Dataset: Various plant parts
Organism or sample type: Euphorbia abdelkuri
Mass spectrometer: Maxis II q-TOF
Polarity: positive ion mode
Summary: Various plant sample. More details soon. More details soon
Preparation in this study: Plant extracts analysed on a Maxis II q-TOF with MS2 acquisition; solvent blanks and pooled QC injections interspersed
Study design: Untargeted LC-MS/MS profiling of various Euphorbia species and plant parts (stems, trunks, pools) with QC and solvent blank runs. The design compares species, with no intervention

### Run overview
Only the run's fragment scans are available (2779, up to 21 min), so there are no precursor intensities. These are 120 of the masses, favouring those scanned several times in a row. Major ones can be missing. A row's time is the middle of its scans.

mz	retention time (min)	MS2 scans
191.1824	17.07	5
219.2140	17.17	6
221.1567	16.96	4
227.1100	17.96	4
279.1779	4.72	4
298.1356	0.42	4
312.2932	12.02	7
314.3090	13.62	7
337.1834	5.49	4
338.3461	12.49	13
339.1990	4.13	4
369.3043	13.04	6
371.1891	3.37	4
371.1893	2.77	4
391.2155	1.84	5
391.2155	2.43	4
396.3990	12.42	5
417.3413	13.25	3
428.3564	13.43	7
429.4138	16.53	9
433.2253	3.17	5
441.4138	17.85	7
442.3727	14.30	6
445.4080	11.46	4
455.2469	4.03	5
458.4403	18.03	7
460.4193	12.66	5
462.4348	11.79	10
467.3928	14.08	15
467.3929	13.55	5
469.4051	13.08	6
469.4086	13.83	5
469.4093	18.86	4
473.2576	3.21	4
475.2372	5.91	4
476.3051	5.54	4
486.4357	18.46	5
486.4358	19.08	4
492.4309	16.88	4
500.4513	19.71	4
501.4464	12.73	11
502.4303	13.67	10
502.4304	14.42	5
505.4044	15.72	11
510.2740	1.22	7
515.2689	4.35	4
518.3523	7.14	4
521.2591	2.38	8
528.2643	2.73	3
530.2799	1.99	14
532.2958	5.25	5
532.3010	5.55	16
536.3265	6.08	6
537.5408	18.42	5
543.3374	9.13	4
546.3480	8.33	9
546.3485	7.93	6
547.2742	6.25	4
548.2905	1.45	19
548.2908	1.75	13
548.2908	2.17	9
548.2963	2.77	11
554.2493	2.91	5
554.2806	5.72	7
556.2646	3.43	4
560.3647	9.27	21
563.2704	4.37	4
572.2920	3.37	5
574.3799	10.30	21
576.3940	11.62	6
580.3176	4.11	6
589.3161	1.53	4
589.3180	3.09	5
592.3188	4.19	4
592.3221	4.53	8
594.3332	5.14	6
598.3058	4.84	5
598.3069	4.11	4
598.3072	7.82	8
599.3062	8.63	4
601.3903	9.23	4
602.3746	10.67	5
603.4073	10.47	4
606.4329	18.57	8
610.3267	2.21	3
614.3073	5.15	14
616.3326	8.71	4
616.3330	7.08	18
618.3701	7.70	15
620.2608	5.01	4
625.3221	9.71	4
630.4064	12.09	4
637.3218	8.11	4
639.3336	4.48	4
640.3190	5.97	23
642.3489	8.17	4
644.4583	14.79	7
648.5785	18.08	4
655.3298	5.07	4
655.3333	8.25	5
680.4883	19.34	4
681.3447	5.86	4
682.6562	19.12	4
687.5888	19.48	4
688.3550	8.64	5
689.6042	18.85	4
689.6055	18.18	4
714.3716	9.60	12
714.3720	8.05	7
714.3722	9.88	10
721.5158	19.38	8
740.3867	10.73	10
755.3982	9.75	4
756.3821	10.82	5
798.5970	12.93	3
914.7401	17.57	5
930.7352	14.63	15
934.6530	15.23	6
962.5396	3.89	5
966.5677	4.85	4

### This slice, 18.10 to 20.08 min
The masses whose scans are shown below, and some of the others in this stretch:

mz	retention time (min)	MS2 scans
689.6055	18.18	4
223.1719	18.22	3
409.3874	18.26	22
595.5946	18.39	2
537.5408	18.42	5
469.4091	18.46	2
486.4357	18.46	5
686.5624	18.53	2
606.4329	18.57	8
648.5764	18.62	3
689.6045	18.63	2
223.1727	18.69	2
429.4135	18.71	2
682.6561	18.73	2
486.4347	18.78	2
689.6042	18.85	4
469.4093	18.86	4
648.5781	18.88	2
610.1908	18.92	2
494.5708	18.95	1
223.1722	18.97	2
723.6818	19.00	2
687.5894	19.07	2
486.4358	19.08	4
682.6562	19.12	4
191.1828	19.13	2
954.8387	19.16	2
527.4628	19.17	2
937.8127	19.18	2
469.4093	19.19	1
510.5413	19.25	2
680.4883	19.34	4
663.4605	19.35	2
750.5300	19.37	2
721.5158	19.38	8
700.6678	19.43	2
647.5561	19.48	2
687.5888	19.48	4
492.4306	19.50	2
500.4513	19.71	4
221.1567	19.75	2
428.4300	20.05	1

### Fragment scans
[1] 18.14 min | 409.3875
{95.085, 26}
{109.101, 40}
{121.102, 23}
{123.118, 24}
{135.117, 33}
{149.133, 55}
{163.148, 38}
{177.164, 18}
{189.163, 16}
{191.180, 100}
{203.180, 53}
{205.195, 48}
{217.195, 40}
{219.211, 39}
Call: Tentative composition C30H49+. This scan alone may not settle the call. Estimated probability 0.90.
Peaks: 219.211: C16H27+ loss of C14H22; 217.195: C16H25+ loss of C14H24; 205.195: C15H25+; 203.180: C15H23+; 191.180: C14H23+; 189.163: C14H21+; 177.164: C13H21+; 163.148: C12H19+; 149.133: C11H17+; 135.117: C10H15+; 123.118: C9H15+; 121.102: C9H13+; 109.101: C8H13+; 95.085: C7H11+

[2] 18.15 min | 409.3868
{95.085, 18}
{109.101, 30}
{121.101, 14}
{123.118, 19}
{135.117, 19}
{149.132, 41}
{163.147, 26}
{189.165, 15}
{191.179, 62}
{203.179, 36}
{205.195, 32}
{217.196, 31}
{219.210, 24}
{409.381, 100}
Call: Ion formula C30H49+; adduct and structure open. This scan alone may not settle the call. Estimated probability 0.92.
Peaks: 409.381: C30H49+ (precursor); 219.210: C16H27+ loss of C14H22; 217.196: C16H25+ loss of C14H24; 205.195: C15H25+; 203.179: C15H23+; 191.179: C14H23+; 189.165: C14H21+; 163.147: C12H19+; 149.132: C11H17+; 135.117: C10H15+; 123.118: C9H15+; 121.101: C9H13+; 109.101: C8H13+; 95.085: C7H11+

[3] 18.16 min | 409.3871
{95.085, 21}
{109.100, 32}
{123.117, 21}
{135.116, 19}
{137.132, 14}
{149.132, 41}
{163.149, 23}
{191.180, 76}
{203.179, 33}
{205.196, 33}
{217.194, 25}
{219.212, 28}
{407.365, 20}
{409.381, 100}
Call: Ion formula C30H49+; adduct and structure open. This scan alone may not settle the call. Estimated probability 0.94.
Peaks: 409.381: C30H49+ (precursor); 219.212: C16H27+ loss of C14H22; 217.194: C16H25+ loss of C14H24; 205.196: C15H25+; 203.179: C15H23+; 191.180: C14H23+; 163.149: C12H19+; 149.132: C11H17+; 137.132: C10H17+; 135.116: C10H15+; 123.117: C9H15+; 109.100: C8H13+; 95.085: C7H11+

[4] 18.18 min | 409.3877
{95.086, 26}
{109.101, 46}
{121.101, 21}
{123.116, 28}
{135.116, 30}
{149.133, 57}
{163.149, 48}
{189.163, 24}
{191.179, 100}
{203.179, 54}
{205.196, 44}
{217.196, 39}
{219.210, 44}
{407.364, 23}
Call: Ion formula C30H49+; adduct and structure open. This scan alone may not settle the call. Estimated probability 0.96.
Peaks: 219.210: C16H27+ loss of C14H22; 217.196: C16H25+ loss of C14H24; 205.196: C15H25+; 203.179: C15H23+; 191.179: C14H23+; 189.163: C14H21+; 163.149: C12H19+; 149.133: C11H17+; 135.116: C10H15+; 123.116: C9H15+; 121.101: C9H13+; 109.101: C8H13+; 95.086: C7H11+

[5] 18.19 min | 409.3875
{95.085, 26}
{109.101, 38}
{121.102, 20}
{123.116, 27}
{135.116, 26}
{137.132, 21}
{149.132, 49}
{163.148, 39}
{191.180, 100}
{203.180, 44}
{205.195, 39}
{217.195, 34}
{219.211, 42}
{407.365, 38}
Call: Ion formula C30H49+; adduct and structure open. This scan alone may not settle the call. Estimated probability 0.94.
Peaks: 219.211: C16H27+ loss of C14H22; 217.195: C16H25+ loss of C14H24; 205.195: C15H25+; 203.180: C15H23+; 191.180: C14H23+; 163.148: C12H19+; 149.132: C11H17+; 137.132: C10H17+; 135.116: C10H15+; 123.116: C9H15+; 121.102: C9H13+; 109.101: C8H13+; 95.085: C7H11+

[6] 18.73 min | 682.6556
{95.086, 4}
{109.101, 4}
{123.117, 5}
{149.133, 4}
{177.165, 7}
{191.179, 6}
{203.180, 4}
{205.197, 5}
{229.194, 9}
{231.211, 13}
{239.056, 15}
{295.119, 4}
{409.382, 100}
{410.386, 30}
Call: C46H84NO2+; most likely C46H80O2 as [M+NH4]+. No structure assigned. Estimated probability 0.82.
Peaks: 409.382: C30H49+; 231.211: C17H27+; 229.194: C17H25+; 205.197: C15H25+; 203.180: C15H23+; 191.179: C14H23+; 177.165: C13H21+; 123.117: C9H15+; 109.101: C8H13+; 95.086: C7H11+

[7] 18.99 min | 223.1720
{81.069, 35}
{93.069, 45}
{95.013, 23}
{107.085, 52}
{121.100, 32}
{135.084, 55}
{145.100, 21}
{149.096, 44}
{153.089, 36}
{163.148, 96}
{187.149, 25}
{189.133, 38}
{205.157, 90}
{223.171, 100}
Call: C14H23O2+; most likely C14H22O2 as [M+H]+. No structure assigned. This scan alone may not settle the call. Estimated probability 0.81.
Peaks: 223.171: C14H23O2+ (precursor); 205.157: C14H21O+ loss of H2O; 187.149: C14H19+ loss of 2 H2O; 163.148: C12H19+ loss of C2H4O2; 149.096: C10H13O+ loss of C4H10O; 145.100: C11H13+; 121.100: C9H13+ loss of C5H10O2; 107.085: C8H11+ loss of C6H12O2; 95.013: C5H3O2+ loss of C9H20; 93.069: C7H9+ loss of C7H14O2; 81.069: C6H9+ loss of C8H14O2

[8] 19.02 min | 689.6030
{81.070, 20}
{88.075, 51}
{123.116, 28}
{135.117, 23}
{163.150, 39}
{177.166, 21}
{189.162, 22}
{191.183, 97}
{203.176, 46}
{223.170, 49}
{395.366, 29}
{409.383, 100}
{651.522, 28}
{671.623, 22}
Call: By mass alone: 135.117 C10H15+, 88.075 C4H10NO+, 81.070 C6H9+.

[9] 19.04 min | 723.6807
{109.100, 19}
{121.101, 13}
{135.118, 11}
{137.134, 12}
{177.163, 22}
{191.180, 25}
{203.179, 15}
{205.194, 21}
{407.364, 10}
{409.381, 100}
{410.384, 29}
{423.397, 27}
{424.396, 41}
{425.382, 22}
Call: By mass alone: 135.118 C10H15+.

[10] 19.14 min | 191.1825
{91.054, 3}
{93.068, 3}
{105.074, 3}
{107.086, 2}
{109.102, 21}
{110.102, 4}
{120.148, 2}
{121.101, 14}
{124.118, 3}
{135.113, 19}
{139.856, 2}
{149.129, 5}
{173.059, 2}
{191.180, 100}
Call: Unassigned.

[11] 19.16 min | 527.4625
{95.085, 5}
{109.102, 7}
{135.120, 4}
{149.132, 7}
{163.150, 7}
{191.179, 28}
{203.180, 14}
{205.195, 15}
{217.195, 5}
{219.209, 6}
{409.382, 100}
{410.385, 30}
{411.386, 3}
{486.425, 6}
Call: Tentative composition C34H59N2O2+. Another ion of the same compound would help confirm this. Estimated probability 0.59.
Peaks: 486.425: C32H56NO2+ loss of C2H3N; 217.195: C16H25+; 205.195: C15H25+; 203.180: C15H23+; 191.179: C14H23+; 149.132: C11H17+; 109.102: C8H13+; 95.085: C7H11+

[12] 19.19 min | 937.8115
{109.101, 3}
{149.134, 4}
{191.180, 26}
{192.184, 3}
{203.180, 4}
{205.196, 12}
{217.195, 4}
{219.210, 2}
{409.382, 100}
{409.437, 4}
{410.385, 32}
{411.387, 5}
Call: Tentative composition C64H105O4+. Estimated probability 0.53.
Chance of each structure for C32H52O2 [2M+H]+: CC(=O)OC1CCC2(C)C(CCC3(C)C2CC=C2C4C(C)C(C)CCC4(C)CCC23C)C1(C)C (9%); beta-amyrin acetate, CC(=O)OC1CCC2(C)C(CCC3(C)C2CC=C2C4CC(C)(C)CCC4(C)CCC23C)C1(C)C (6%); other (85%)
Peaks: 409.437: C28H57O+; 409.382: C30H49+; 217.195: C16H25+; 205.196: C15H25+; 203.180: C15H23+; 191.180: C14H23+; 149.134: C11H17+

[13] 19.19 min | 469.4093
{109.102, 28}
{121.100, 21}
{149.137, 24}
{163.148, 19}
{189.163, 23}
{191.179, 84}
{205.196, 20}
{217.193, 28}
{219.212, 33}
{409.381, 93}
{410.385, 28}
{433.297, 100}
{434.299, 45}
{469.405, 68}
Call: C32H53O2+; most likely C32H52O2 as [M+H]+. No structure assigned. Estimated probability 0.81. Class: Prenol lipids. This scan alone may not settle the call.
Chance of each structure for C32H52O2 [M+H]+: beta-amyrin acetate, CC(=O)OC1CCC2(C)C(CCC3(C)C2CC=C2C4CC(C)(C)CCC4(C)CCC23C)C1(C)C (6%); CC(=O)OC1CCC2(C)C(CCC3(C)C2CC=C2C4C(C)C(C)CCC4(C)CCC23C)C1(C)C (6%); other (88%)
Peaks: 469.405: C32H53O2+ (precursor); 409.381: C30H49+ loss of C2H4O2; 219.212: C16H27+; 217.193: C16H25+; 205.196: C15H25+; 191.179: C14H23+; 189.163: C14H21+; 163.148: C12H19+; 121.100: C9H13+; 109.102: C8H13+

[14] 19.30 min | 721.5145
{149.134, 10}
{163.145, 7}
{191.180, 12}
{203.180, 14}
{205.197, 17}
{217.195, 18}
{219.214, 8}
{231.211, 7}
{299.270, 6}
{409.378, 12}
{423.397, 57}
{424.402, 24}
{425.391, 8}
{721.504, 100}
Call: By mass alone: 149.134 C11H17+.

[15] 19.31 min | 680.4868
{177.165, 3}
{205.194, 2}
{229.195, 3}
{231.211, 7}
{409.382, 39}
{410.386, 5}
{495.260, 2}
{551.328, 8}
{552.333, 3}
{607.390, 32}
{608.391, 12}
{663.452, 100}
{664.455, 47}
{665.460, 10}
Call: Candidate ion formulas, none certain: C35H71NO9P+ 0.21.

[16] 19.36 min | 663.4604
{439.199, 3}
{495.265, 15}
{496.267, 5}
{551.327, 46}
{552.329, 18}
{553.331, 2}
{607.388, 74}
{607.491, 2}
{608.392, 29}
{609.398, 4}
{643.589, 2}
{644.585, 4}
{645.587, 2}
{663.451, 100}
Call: Tentatively Tris(2,4-di-tert-butylphenyl)phosphate, CC(C)(C)c1ccc(OP(=O)(Oc2ccc(C(C)(C)C)cc2C(C)(C)C)Oc2ccc(C(C)(C)C)cc2C(C)(C)C)c(C(C)(C)C)c1 (C42H63O4P, [M+H]+). This scan alone may not settle the call. Estimated probability 0.64.
Chance of each structure for C42H63O4P [M+H]+: Tris(2,4-di-tert-butylphenyl)phosphate, CC(C)(C)c1ccc(OP(=O)(Oc2ccc(C(C)(C)C)cc2C(C)(C)C)Oc2ccc(C(C)(C)C)cc2C(C)(C)C)c(C(C)(C)C)c1 (64%); other (36%)
Peaks: 663.451: C42H64O4P+ (precursor); 607.388: C38H56O4P+ loss of C4H8; 551.327: C34H48O4P+ loss of C8H16; 495.265: C30H40O4P+ loss of C12H24

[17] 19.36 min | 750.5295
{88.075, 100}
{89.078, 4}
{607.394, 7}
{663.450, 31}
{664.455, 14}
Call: By mass alone: 88.075 C4H10NO+. Candidate ion formulas, none certain: C39H77NO10P+ 0.30.

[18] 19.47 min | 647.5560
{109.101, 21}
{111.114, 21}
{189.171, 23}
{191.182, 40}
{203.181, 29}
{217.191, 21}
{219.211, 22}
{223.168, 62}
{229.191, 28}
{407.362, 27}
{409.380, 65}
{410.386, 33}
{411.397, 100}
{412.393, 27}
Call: No annotation.

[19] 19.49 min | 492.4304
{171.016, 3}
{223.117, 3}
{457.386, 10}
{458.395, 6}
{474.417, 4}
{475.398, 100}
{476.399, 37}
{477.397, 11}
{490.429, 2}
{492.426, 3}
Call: Candidate ion formulas, none certain: C27H58NO6+ 0.34.

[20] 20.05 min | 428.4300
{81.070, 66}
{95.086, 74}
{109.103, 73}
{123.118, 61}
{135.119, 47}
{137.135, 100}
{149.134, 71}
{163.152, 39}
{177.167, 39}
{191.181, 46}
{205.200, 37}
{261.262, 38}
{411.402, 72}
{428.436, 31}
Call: Precursor loses NH3 to 411.402. By mass alone: 123.118 C9H15+, 109.103 C8H13+, 81.070 C6H9+.

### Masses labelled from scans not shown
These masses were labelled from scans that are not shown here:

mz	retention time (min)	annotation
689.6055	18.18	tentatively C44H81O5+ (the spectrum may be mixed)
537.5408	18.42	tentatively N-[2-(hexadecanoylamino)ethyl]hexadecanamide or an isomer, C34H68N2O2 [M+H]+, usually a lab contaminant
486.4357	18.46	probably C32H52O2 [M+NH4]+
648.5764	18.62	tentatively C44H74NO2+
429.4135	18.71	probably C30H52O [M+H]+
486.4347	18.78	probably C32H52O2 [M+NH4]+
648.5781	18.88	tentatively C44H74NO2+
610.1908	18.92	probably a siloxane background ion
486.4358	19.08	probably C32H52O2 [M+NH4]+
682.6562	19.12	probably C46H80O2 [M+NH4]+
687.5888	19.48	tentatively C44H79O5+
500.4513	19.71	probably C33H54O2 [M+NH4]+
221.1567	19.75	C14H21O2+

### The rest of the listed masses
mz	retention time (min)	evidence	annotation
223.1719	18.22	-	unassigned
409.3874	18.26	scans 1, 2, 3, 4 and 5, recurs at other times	tentatively C30H49+ (perhaps background, or a peak's tail)
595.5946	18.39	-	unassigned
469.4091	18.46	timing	probably [M+H]+ of the molecule that gives 486.4357 (C32H52O2)
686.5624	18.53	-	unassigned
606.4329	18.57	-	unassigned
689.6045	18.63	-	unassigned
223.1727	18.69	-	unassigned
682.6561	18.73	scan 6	probably C46H80O2 [M+NH4]+
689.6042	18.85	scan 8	unassigned
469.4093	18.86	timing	probably [M+H]+ of the molecule that gives 486.4347 (C32H52O2)
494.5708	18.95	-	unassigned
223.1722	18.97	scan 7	probably C14H22O2 [M+H]+
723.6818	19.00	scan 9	unassigned
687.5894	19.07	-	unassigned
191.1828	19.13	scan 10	unassigned
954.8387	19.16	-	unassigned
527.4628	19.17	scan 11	tentatively C34H59N2O2+
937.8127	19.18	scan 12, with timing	probably [2M+H]+ of the molecule that gives 469.4093 (C32H52O2)
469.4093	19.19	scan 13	probably C32H52O2 [M+H]+
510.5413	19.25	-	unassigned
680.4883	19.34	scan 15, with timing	probably [M+NH4]+ of the molecule that gives 663.4605 (tentatively Tris(2,4-di-tert-butylphenyl)phosphate), usually a lab contaminant
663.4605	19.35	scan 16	tentatively Tris(2,4-di-tert-butylphenyl)phosphate, C42H63O4P [M+H]+, usually a lab contaminant
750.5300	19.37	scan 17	unassigned
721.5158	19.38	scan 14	unassigned
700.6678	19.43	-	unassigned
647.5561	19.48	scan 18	unassigned
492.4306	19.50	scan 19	unassigned
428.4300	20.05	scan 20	unassigned

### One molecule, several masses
- At 18.46 min, 2 masses probably come from one molecule, C32H52O2: 486.4357 [M+NH4]+ and 469.4091 [M+H]+.
- At 18.78 min, 2 masses probably come from one molecule, C32H52O2: 486.4347 [M+NH4]+ and 469.4093 [M+H]+.
- At 19.19 min, 2 masses probably come from one molecule, C32H52O2: 469.4093 [M+H]+ and 937.8127 [2M+H]+.
- At 19.35 min, 2 masses probably come from one molecule, tentatively Tris(2,4-di-tert-butylphenyl)phosphate (C42H63O4P), usually a lab contaminant: 663.4605 [M+H]+ and 680.4883 [M+NH4]+.